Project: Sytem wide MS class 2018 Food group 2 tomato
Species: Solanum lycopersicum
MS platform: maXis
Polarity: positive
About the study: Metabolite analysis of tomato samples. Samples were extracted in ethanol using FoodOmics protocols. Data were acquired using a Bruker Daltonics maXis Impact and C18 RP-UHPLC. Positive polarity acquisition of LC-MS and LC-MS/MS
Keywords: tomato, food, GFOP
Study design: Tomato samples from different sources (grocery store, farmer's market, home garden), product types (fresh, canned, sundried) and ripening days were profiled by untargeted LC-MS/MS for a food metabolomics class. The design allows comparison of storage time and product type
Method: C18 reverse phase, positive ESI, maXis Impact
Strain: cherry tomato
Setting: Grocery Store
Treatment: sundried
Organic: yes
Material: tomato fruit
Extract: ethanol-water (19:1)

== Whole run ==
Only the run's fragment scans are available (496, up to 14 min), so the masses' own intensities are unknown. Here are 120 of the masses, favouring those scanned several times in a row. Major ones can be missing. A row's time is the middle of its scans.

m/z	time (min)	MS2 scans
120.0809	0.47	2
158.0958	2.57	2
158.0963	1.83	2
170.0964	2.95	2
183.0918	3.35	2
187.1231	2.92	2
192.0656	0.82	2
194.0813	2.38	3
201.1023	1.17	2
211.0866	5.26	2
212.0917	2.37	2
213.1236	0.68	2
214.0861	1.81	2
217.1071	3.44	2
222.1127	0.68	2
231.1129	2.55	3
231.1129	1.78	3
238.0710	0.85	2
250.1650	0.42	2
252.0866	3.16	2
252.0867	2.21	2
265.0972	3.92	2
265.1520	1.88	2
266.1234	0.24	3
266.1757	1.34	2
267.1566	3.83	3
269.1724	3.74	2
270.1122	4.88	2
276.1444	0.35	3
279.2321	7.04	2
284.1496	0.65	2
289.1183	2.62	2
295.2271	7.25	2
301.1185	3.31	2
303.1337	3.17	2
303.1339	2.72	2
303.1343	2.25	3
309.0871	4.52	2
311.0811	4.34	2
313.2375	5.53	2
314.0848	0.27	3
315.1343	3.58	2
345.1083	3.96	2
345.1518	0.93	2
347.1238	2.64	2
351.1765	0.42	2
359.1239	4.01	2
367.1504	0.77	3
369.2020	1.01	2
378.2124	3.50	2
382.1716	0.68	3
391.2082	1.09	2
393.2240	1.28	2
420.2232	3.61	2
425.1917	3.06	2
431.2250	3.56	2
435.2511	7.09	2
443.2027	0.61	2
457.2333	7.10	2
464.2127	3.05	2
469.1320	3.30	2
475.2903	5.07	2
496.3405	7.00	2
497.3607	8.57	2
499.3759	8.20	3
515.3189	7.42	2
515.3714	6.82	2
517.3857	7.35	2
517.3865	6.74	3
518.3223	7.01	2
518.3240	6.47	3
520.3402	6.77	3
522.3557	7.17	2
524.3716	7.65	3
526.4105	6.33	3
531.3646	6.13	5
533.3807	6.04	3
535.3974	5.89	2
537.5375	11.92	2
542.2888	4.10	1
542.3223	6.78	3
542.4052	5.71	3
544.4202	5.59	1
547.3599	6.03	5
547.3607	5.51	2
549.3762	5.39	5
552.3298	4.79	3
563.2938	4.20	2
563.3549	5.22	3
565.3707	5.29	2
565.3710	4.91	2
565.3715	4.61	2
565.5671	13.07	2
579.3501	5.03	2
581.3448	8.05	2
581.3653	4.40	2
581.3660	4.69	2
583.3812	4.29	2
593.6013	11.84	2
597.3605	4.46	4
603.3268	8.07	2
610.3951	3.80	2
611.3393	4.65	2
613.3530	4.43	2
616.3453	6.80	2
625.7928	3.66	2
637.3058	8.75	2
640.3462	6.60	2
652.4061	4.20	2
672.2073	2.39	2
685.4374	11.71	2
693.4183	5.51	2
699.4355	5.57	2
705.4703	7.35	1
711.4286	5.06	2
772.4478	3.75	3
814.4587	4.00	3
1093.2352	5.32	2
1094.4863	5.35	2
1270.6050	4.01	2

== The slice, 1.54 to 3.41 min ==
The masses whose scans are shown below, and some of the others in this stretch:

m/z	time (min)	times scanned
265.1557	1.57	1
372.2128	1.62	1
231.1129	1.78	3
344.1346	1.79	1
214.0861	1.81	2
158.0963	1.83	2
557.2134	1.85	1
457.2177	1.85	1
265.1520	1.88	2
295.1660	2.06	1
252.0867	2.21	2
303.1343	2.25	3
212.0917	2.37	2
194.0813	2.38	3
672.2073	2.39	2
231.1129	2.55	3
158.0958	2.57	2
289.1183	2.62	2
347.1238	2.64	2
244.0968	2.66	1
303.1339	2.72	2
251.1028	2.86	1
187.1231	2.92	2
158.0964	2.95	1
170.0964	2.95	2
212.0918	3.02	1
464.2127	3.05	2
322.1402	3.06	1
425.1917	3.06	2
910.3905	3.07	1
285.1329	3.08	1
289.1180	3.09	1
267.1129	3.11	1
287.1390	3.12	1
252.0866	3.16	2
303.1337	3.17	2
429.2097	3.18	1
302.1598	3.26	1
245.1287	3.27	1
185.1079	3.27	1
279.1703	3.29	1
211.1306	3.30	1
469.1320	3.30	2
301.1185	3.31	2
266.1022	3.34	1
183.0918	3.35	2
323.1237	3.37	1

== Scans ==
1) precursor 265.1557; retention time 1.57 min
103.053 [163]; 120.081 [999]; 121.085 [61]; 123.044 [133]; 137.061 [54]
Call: [M+H]+ of C14H20N2O3; a weak lead is Phenylalanylvaline, CC(C)C(NC(=O)C(N)Cc1ccccc1)C(=O)O or something close to it. (p = 0.53). Likely class: Carboxylic acids and derivatives.
Fragment ions: 123.044: C7H7O2+ | 120.081: C8H10N+

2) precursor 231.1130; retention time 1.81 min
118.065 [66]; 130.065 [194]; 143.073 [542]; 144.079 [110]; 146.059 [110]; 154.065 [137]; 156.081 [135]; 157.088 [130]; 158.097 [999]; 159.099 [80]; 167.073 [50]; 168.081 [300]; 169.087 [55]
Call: Tetrahydroharman-3-carboxylic acid, C13H14N2O2, [M+H]+, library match (level 2). SMILES CC1NC(C(=O)O)Cc2c1[nH]c1ccccc21. Belongs to Alkaloids and derivatives / Harmala alkaloids.
Fragment ions: 168.081: C12H10N+ loss of CH5NO2 | 158.097: C11H12N+ loss of C2H3NO2 | 157.088: C11H11N+• | 156.081: C11H10N+ loss of C2H5NO2 | 154.065: C11H8N+ loss of C2H7NO2 | 146.059: C9H8NO+ loss of C4H7NO | 143.073: C10H9N+• | 130.065: C9H8N+ indolylmethyl (quinolinium) | 118.065: C8H8N+

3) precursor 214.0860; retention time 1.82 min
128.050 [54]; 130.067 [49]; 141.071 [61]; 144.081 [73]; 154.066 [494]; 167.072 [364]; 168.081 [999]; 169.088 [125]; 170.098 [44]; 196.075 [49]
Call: Appears at about the same time as scan 2, and the two masses fit one molecule, C13H14N2O2, as [M+H]+ there and [M+H-NH3]+ here. So this ion is probably C13H12NO2+.
Fragment ions: 196.075: C13H10NO+ loss of H2O | 169.088: C12H11N+• | 168.081: C12H10N+ loss of CH2O2 | 167.072: C12H9N+• | 154.066: C11H8N+ loss of C2H4O2 | 144.081: C10H10N+ loss of C3H2O2 | 141.071: C11H9+ loss of C2H3NO2 | 128.050: C9H6N+ loss of C4H6O2
Possible structures for C13H11NO2 [M+H]+ (probability): 7% 5-(1H-indol-3-yl)penta-2,4-dienoic acid, O=C(O)C=CC=Cc1c[nH]c2ccccc12 | 5% 2-(3H-pyrrolo[1,2-a]indol-3-yl)acetic acid, O=C(O)CC1C=Cn2c1cc1ccccc12 | 88% something else

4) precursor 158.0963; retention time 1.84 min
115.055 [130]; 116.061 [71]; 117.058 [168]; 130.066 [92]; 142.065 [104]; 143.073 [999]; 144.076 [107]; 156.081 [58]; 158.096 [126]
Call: Ion formula C11H12N+; adduct and structure open. Possibly formed in the source. (p = 1.00).
Fragment ions: 158.096: precursor | 143.073: C10H9N+• | 142.065: C10H8N+ loss of CH4 | 130.066: C9H8N+ loss of C2H4 | 117.058: C8H7N+• | 115.055: C9H7+ loss of C2H5N

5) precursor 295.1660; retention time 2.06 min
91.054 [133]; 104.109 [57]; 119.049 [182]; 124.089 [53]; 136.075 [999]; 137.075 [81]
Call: H-Tyr-Leu-OH, CC(C)CC(NC(=O)C(N)Cc1ccc(O)cc1)C(=O)O or a close isomer (C15H22N2O4, [M+H]+). (p = 0.95). Likely class: Carboxylic acids and derivatives.
Fragment ions: 136.075: C8H10NO+ | 119.049: C8H7O+ | 91.054: C7H7+
Possible structures for C15H22N2O4 [M+H]+ (probability): 40% H-Tyr-Leu-OH, CC(C)CC(NC(=O)C(N)Cc1ccc(O)cc1)C(=O)O | 9% H-Tyr-Ile-OH, CCC(C)C(NC(=O)C(N)Cc1ccc(O)cc1)C(=O)O | 51% something else

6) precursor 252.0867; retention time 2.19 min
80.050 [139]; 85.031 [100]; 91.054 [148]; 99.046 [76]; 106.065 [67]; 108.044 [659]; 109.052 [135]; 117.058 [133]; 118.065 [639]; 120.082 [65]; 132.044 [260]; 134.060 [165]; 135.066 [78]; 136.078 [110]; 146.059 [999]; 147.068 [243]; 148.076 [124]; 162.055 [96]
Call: C12H14NO5+; most likely C12H13NO5 as [M+H]+. No structure assigned. (p = 0.83).
Fragment ions: 162.055: C9H8NO2+ loss of C3H6O3 | 148.076: C9H10NO+ | 147.068: C9H9NO+• | 146.059: C9H8NO+ | 134.060: C8H8NO+ | 132.044: C8H6NO+ | 120.082: C8H10N+ | 118.065: C8H8N+ | 117.058: C8H7N+• | 109.052: C6H7NO+• | 108.044: C6H6NO+ | 106.065: C7H8N+ | 91.054: C7H7+ | 80.050: C5H6N+

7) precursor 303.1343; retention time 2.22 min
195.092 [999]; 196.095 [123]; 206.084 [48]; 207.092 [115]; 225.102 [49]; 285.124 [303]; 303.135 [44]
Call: [M+H]+ of C16H18N2O4; best candidate, uncertain: Aspergillspin B, OCC(O)C(O)CC(O)c1nccc2c1[nH]c1ccccc12. (p = 0.63). Likely class: Harmala alkaloids.
Fragment ions: 303.135: precursor | 285.124: C16H17N2O3+ loss of H2O | 225.102: C14H13N2O+ loss of C2H6O3 | 207.092: C14H11N2+ | 195.092: C13H11N2+
Possible structures for C16H18N2O4 [M+H]+ (probability): 63% Aspergillspin B, OCC(O)C(O)CC(O)c1nccc2c1[nH]c1ccccc12 | 37% something else

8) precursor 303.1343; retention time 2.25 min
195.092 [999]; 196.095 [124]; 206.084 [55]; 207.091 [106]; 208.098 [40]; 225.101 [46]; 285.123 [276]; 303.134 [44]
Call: [M+H]+ of C16H18N2O4; best candidate, uncertain: Aspergillspin B, OCC(O)C(O)CC(O)c1nccc2c1[nH]c1ccccc12. (p = 0.63). Likely class: Harmala alkaloids.
Fragment ions: 303.134: precursor | 285.123: C16H17N2O3+ loss of H2O | 208.098: C11H14NO3+ loss of C5H5NO | 207.091: C14H11N2+ | 195.092: C13H11N2+
Possible structures for C16H18N2O4 [M+H]+ (probability): 63% Aspergillspin B, OCC(O)C(O)CC(O)c1nccc2c1[nH]c1ccccc12 | 37% something else

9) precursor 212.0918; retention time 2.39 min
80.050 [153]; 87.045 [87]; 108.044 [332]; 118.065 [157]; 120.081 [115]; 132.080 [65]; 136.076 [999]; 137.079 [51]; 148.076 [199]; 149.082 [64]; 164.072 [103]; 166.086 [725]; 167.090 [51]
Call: C10H14NO4+; most likely C10H13NO4 as [M+H]+. No structure assigned. (p = 0.96).
Fragment ions: 166.086: C9H12NO2+ loss of CH2O2 | 148.076: C9H10NO+ loss of CH2O2 + H2O | 136.076: C8H10NO+ loss of C2H4O3 | 132.080: C9H10N+ loss of CH4O4 | 120.081: C8H10N+ loss of C2H4O4 | 118.065: C8H8N+ loss of C2H6O4 | 108.044: C6H6NO+ | 87.045: C4H7O2+ | 80.050: C5H6N+
Possible structures for C10H13NO4 [M+H]+ (probability): 33% 4-[2-formyl-5-(hydroxymethyl)pyrrol-1-yl]butanoic acid, O=Cc1ccc(CO)n1CCCC(=O)O | 4% 2-[2-formyl-5-(hydroxymethyl)pyrrol-1-yl]butanoic acid, CCC(C(=O)O)n1c(C=O)ccc1CO | 63% something else

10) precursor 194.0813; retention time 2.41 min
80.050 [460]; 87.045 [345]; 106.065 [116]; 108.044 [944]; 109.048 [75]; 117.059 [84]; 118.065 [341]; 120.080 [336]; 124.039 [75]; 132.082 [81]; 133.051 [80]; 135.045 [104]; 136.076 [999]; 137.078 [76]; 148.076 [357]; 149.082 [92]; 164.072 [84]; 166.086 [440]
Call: Appears at about the same time as scan 9, and the two masses fit one molecule, C10H13NO4, as [M+H]+ there and [M+H-H2O]+ here. The ion is then C10H12NO3+.
Fragment ions: 166.086: C9H12NO2+ loss of CO | 148.076: C9H10NO+ loss of CH2O2 | 136.076: C8H10NO+ loss of C2H2O2 | 135.045: C8H7O2+ loss of C2H5NO | 124.039: C6H6NO2+ loss of C4H6O | 120.080: C8H10N+ loss of C2H2O3 | 118.065: C8H8N+ loss of C2H4O3 | 108.044: C6H6NO+ loss of C4H6O2 | 106.065: C7H8N+ loss of C3H4O3 | 87.045: C4H7O2+ | 80.050: C5H6N+

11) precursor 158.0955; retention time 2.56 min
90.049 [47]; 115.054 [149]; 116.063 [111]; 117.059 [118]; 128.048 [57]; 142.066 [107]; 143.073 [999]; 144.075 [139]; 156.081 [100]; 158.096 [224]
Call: Fragments with one fitting formula: 156.081 C11H10N+, 115.054 C9H7+.

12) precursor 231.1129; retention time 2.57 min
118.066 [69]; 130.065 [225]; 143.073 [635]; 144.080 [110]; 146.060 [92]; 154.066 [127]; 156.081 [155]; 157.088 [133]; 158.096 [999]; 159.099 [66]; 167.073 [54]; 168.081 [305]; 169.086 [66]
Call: Tetrahydroharman-3-carboxylic acid, C13H14N2O2, [M+H]+, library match (level 2). SMILES CC1NC(C(=O)O)Cc2c1[nH]c1ccccc21. Class: Alkaloids and derivatives > Harmala alkaloids.
Fragment ions: 168.081: C12H10N+ loss of CH5NO2 | 158.096: C11H12N+ loss of C2H3NO2 | 157.088: C11H11N+• | 156.081: C11H10N+ loss of C2H5NO2 | 154.066: C11H8N+ loss of C2H7NO2 | 146.060: C9H8NO+ loss of C4H7NO | 143.073: C10H9N+• | 130.065: C9H8N+ indolylmethyl (quinolinium) | 118.066: C8H8N+

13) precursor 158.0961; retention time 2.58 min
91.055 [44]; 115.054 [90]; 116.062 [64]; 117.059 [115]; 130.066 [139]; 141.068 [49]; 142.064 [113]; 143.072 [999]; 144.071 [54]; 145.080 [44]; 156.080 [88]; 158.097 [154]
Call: Ion formula C11H12N+; adduct and structure open. Possibly formed in the source. (p = 0.98).
Fragment ions: 158.097: precursor | 143.072: C10H9N+• | 130.066: C9H8N+ loss of C2H4 | 115.054: C9H7+ loss of C2H5N | 91.055: C7H7+ loss of C4H5N

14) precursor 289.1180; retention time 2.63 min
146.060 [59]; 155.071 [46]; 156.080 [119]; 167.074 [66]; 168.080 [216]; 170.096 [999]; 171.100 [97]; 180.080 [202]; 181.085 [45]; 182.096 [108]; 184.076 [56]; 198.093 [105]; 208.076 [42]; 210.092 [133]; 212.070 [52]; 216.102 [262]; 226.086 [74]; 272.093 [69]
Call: C15H17N2O4+; most likely C15H16N2O4 as [M+H]+. No structure assigned. (p = 0.99).
Fragment ions: 226.086: C14H12NO2+ loss of CH5NO2 | 216.102: C13H14NO2+ loss of C2H3NO2 | 210.092: C14H12NO+ loss of CH5NO3 | 208.076: C14H10NO+ | 184.076: C12H10NO+ | 182.096: C13H12N+ | 180.080: C13H10N+ | 170.096: C12H12N+ | 168.080: C12H10N+ | 156.080: C11H10N+ | 146.060: C9H8NO+
Possible structures for C15H16N2O4 [M+H]+ (probability): 49% O=C(O)CCC1NC(C(=O)O)Cc2c1[nH]c1ccccc21 | 9% O=C(O)CCC1(C(=O)O)NCCc2c1[nH]c1ccccc21 | 42% something else

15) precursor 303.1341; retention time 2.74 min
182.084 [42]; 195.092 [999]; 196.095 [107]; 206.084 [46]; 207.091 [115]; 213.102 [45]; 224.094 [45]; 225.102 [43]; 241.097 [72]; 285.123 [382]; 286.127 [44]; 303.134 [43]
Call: [M+H]+ of C16H18N2O4; best candidate, uncertain: Aspergillspin B, OCC(O)C(O)CC(O)c1nccc2c1[nH]c1ccccc12. (p = 0.63). Likely class: Harmala alkaloids.
Fragment ions: 303.134: precursor | 285.123: C16H17N2O3+ loss of H2O | 241.097: C14H13N2O2+ loss of C2H6O2 | 225.102: C14H13N2O+ loss of C2H6O3 | 213.102: C13H13N2O+ loss of C3H6O3 | 207.091: C14H11N2+ | 195.092: C13H11N2+
Possible structures for C16H18N2O4 [M+H]+ (probability): 63% Aspergillspin B, OCC(O)C(O)CC(O)c1nccc2c1[nH]c1ccccc12 | 37% something else

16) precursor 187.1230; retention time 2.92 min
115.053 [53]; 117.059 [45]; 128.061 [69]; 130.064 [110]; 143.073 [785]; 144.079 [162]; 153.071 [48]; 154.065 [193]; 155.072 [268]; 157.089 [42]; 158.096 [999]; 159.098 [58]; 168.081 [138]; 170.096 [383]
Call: [M+H]+ of C12H14N2; best candidate, uncertain: Tetrahydroharman, CC1NCCc2c1[nH]c1ccccc21. (p = 0.63).
Fragment ions: 170.096: C12H12N+ loss of NH3 | 158.096: C11H12N+ loss of CH3N | 155.072: C11H9N+• | 143.073: C10H9N+• | 130.064: C9H8N+ loss of C3H7N | 115.053: C9H7+ loss of C3H8N2
Possible structures for C12H14N2 [M+H]+ (probability): 63% Tetrahydroharman, CC1NCCc2c1[nH]c1ccccc21 | 6% 1-methyl-2,3,4,5-tetrahydro-1H-pyrido[4,3-b]indole, CC1NCCc2[nH]c3ccccc3c21 | 31% something else

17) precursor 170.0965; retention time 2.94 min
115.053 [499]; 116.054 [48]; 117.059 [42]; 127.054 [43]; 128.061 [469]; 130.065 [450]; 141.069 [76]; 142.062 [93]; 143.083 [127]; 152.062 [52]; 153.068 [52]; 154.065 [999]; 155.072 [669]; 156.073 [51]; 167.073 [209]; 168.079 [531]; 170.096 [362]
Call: Appears at about the same time as scan 16, and the two masses fit one molecule, C12H14N2, as [M+H]+ there and [M+H-NH3]+ here. So this ion is probably C12H12N+.
Fragment ions: 170.096: precursor | 155.072: C11H9N+• | 154.065: C11H8N+ loss of CH4 | 130.065: C9H8N+ loss of C3H4 | 127.054: C10H7+ loss of C2H5N

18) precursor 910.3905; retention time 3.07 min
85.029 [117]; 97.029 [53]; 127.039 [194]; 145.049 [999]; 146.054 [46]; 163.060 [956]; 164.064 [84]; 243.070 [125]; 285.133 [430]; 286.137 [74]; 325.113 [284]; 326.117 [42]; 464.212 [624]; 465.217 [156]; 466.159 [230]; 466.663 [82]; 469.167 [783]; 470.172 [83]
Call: [2M+NH4]+ of C20H30O11; a weak lead is OCC1OC(OCC2OC(OCCc3ccccc3)C(O)C(O)C2O)C(O)C(O)C1O or something close to it. (p = 0.51). Likely class: Organooxygen compounds. Another ion of the same compound would help confirm this.
Fragment ions: 469.167: C32H23NO3+• | 466.159: C36H20N+ | 464.212: C20H34NO11+ | 325.113: C12H21O10+ | 285.133: C14H21O6+ | 243.070: C7H15O9+ | 163.060: C6H11O5+ | 145.049: C6H9O4+ | 127.039: C6H7O3+ | 97.029: C5H5O2+ | 85.029: C4H5O2+

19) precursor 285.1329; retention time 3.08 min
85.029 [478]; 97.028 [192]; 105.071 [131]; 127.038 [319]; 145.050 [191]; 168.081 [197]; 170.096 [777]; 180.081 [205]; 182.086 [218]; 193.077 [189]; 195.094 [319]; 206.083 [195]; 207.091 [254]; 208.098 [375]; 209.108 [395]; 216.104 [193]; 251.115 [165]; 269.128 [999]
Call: Fragments with one fitting formula: 170.096 C12H12N+.

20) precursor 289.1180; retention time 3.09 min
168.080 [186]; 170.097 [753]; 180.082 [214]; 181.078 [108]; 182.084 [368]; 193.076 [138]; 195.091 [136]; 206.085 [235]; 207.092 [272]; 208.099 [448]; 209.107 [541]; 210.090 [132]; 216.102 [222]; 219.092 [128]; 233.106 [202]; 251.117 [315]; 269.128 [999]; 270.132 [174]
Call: C15H17N2O4+; most likely C15H16N2O4 as [M+H]+. No structure assigned. (p = 0.92).
Fragment ions: 216.102: C13H14NO2+ loss of C2H3NO2 | 210.090: C14H12NO+ loss of CH5NO3 | 209.107: C14H13N2+ loss of CH4O4 | 208.099: C14H12N2+• | 207.092: C14H11N2+ | 206.085: C14H10N2+• | 193.076: C13H9N2+ | 182.084: C12H10N2+• | 180.082: C13H10N+ | 170.097: C12H12N+
Possible structures for C15H16N2O4 [M+H]+ (probability): 41% O=C(O)CCC1NC(C(=O)O)Cc2c1[nH]c1ccccc21 | 11% O=C(O)CCC1(C(=O)O)NCCc2c1[nH]c1ccccc21 | 48% something else

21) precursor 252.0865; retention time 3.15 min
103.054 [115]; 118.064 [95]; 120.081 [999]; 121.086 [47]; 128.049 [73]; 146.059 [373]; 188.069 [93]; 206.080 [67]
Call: [M+H]+ of C12H13NO5; best candidate, uncertain: n-carboxyacetyl-d-phenylalanine, O=C(O)CC(=O)NC(Cc1ccccc1)C(=O)O. (p = 0.52).
Fragment ions: 146.059: C9H8NO+ | 128.049: C9H6N+ | 120.081: C8H10N+ | 118.064: C8H8N+ | 103.054: C8H7+
Possible structures for C12H13NO5 [M+H]+ (probability): 52% n-carboxyacetyl-d-phenylalanine, O=C(O)CC(=O)NC(Cc1ccccc1)C(=O)O | 48% something else

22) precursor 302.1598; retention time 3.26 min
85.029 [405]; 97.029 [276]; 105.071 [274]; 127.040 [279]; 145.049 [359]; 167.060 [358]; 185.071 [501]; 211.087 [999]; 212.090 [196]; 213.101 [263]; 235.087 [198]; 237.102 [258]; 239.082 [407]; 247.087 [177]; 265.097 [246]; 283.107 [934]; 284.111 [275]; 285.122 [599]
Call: Ion formula C14H24NO6+; adduct and structure open. Much of the strong signal is not assigned to this ion.

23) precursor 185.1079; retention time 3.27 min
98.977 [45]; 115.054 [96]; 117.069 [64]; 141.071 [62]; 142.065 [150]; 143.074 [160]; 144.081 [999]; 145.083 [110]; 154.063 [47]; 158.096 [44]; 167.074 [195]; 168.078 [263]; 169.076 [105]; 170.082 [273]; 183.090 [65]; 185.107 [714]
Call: Ranked ion formulas (unconfirmed): C12H13N2+ 0.71. The first would be C12H12N2 as [M+H]+. If C12H13N2+: assigned ions: 169.076 C11H9N2+, 158.096 C11H12N+, 144.081 C10H10N+, 142.065 C10H8N+, 141.071 C11H9+, 115.054 C9H7+.

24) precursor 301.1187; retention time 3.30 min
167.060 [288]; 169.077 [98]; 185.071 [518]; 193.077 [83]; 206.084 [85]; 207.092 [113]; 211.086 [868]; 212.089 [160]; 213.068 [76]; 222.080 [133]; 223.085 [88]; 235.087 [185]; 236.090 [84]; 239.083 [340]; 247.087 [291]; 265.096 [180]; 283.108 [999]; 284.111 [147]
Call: [M+H]+ of C16H16N2O4; best candidate, uncertain: 3,4,5-trihydroxy-1-(9H-pyrido[3,4-b]indol-1-yl)pentan-1-one, O=C(CC(O)C(O)CO)c1nccc2c1[nH]c1ccccc12. (p = 0.53). Likely class: Harmala alkaloids.
Fragment ions: 283.108: C16H15N2O3+ loss of H2O | 265.096: C16H13N2O2+ loss of 2 H2O | 247.087: C16H11N2O+ loss of 3 H2O | 235.087: C15H11N2O+ | 211.086: C13H11N2O+ loss of C3H6O3 | 207.092: C14H11N2+ loss of C2H6O4 | 193.077: C13H9N2+ | 185.071: C11H9N2O+ | 169.077: C11H9N2+ | 167.060: C11H7N2+
Possible structures for C16H16N2O4 [M+H]+ (probability): 53% 3,4,5-trihydroxy-1-(9H-pyrido[3,4-b]indol-1-yl)pentan-1-one, O=C(CC(O)C(O)CO)c1nccc2c1[nH]c1ccccc12 | 47% something else

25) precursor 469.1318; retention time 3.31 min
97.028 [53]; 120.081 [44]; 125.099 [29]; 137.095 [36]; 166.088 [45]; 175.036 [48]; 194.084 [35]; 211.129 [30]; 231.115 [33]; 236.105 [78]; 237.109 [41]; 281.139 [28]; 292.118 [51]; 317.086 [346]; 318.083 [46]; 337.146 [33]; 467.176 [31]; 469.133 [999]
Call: Fragments with one fitting formula: 120.081 C8H10N+, 97.028 C5H5O2+.

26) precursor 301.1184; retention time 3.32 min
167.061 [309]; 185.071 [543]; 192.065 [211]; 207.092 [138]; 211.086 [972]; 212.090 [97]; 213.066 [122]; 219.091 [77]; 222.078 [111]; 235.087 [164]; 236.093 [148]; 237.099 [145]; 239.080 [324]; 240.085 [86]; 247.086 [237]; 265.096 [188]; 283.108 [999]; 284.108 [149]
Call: [M+H]+ of C16H16N2O4; best candidate, uncertain: 3,4,5-trihydroxy-1-(9H-pyrido[3,4-b]indol-1-yl)pentan-1-one, O=C(CC(O)C(O)CO)c1nccc2c1[nH]c1ccccc12. (p = 0.52). Likely class: Harmala alkaloids.
Fragment ions: 283.108: C16H15N2O3+ loss of H2O | 265.096: C16H13N2O2+ loss of 2 H2O | 237.099: C12H15NO4+• | 235.087: C15H11N2O+ | 219.091: C15H11N2+ | 213.066: C12H9N2O2+ loss of C4H8O2 | 211.086: C13H11N2O+ loss of C3H6O3 | 207.092: C14H11N2+ loss of C2H6O4 | 192.065: C10H10NO3+ | 185.071: C11H9N2O+ | 167.061: C11H7N2+
Possible structures for C16H16N2O4 [M+H]+ (probability): 52% 3,4,5-trihydroxy-1-(9H-pyrido[3,4-b]indol-1-yl)pentan-1-one, O=C(CC(O)C(O)CO)c1nccc2c1[nH]c1ccccc12 | 48% something else

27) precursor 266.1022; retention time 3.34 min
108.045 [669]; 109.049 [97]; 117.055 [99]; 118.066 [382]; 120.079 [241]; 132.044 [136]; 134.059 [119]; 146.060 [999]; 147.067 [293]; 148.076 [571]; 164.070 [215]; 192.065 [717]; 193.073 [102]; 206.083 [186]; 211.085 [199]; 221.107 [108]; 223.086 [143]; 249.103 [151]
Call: C13H16NO5+; most likely C13H15NO5 as [M+H]+. No structure assigned. (p = 0.90).
Fragment ions: 193.073: C10H11NO3+• | 192.065: C10H10NO3+ loss of C3H6O2 | 164.070: C9H10NO2+ | 148.076: C9H10NO+ | 146.060: C9H8NO+ | 134.059: C8H8NO+ | 132.044: C8H6NO+ | 117.055: C5H9O3+ | 108.045: C6H6NO+

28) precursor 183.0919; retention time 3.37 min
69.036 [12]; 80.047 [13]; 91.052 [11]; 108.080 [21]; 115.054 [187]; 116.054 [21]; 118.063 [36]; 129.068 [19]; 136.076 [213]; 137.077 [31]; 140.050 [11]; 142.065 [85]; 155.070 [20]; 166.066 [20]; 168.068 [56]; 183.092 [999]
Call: Ion formula C12H11N2+; adduct and structure open. (p = 1.00). Likely class: Harmala alkaloids.
Fragment ions: 183.092: precursor | 168.068: C11H8N2+• | 166.066: C12H8N+ loss of NH3 | 142.065: C10H8N+ loss of C2H3N | 140.050: C10H6N+ loss of C2H5N | 115.054: C9H7+ loss of C3H4N2

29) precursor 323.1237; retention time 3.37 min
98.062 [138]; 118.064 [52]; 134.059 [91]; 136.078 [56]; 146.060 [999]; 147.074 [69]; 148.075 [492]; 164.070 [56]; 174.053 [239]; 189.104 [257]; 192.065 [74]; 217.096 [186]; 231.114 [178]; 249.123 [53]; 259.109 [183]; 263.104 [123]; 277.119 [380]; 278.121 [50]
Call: Neutral losses: CH2O2 to 277.119, CH2O2 + H2O to 259.109.

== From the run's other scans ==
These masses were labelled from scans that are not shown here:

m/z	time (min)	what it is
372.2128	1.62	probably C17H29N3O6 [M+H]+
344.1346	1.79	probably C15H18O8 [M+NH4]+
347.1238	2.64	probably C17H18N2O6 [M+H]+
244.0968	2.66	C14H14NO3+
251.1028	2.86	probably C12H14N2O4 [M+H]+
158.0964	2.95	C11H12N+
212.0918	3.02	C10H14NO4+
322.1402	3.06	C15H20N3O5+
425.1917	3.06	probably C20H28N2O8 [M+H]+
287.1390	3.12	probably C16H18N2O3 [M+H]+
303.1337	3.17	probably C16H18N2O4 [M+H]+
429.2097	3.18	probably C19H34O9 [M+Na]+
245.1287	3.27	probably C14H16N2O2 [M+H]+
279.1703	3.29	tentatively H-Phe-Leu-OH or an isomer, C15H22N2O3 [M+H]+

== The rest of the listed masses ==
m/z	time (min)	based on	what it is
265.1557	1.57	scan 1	tentatively Phenylalanylvaline or an isomer, C14H20N2O3 [M+H]+
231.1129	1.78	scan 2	putatively Tetrahydroharman-3-carboxylic acid, C13H14N2O2 [M+H]+
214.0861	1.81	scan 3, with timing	probably [M+H-NH3]+ of the molecule that gives 231.1129 (putatively Tetrahydroharman-3-carboxylic acid)
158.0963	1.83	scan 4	C11H12N+
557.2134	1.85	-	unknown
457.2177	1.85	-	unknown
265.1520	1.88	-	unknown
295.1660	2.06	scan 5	H-Tyr-Leu-OH or an isomer, C15H22N2O4 [M+H]+
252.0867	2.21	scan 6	probably C12H13NO5 [M+H]+
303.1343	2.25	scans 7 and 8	tentatively Aspergillspin B, C16H18N2O4 [M+H]+
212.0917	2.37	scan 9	probably C10H13NO4 [M+H]+
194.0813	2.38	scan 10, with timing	probably [M+H-H2O]+ of the molecule that gives 212.0917 (C10H13NO4)
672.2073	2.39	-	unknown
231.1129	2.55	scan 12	putatively Tetrahydroharman-3-carboxylic acid, C13H14N2O2 [M+H]+
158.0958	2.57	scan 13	probably C11H12N+
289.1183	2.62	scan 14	probably C15H16N2O4 [M+H]+
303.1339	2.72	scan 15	tentatively Aspergillspin B, C16H18N2O4 [M+H]+
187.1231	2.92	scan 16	tentatively Tetrahydroharman, C12H14N2 [M+H]+
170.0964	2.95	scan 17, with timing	probably [M+H-NH3]+ of the molecule that gives 187.1231 (tentatively Tetrahydroharman)
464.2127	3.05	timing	probably [M+NH4]+ of the molecule that gives 910.3905 (C20H30O11)
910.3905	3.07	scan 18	tentatively OCC1OC(OCC2OC(OCCc3ccccc3)C(O)C(O)C2O)C(O)C(O)C1O or an isomer, C20H30O11 [2M+NH4]+
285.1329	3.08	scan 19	unknown
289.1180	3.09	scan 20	probably C15H16N2O4 [M+H]+
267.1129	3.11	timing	probably [M+H-2H2O]+ of the molecule that gives 303.1337 (C16H18N2O4)
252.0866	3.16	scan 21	tentatively n-carboxyacetyl-d-phenylalanine, C12H13NO5 [M+H]+
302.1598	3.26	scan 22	probably C14H24NO6+ (the spectrum may be mixed)
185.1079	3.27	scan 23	unknown
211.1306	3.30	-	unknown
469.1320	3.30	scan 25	unknown
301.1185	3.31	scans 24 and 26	tentatively 3,4,5-trihydroxy-1-(9H-pyrido[3,4-b]indol-1-yl)pentan-1-one, C16H16N2O4 [M+H]+
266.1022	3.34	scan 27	probably C13H15NO5 [M+H]+
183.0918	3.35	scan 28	C12H11N2+
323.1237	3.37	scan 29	unknown

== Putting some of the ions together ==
- At 1.78 min, 2 masses probably come from one molecule, putatively Tetrahydroharman-3-carboxylic acid (C13H14N2O2): 231.1129 [M+H]+ and 214.0861 [M+H-NH3]+.
- At 2.37 min, 2 masses probably come from one molecule, C10H13NO4: 212.0917 [M+H]+ and 194.0813 [M+H-H2O]+.
- At 2.92 min, 2 masses probably come from one molecule, tentatively Tetrahydroharman (C12H14N2): 187.1231 [M+H]+ and 170.0964 [M+H-NH3]+.
- At 3.07 min, 2 masses probably come from one molecule, tentatively OCC1OC(OCC2OC(OCCc3ccccc3)C(O)C(O)C2O)C(O)C(O)C1O or an isomer (C20H30O11): 910.3905 [2M+NH4]+ and 464.2127 [M+NH4]+.
- At 3.17 min, 2 masses probably come from one molecule, C16H18N2O4: 303.1337 [M+H]+ and 267.1129 [M+H-2H2O]+.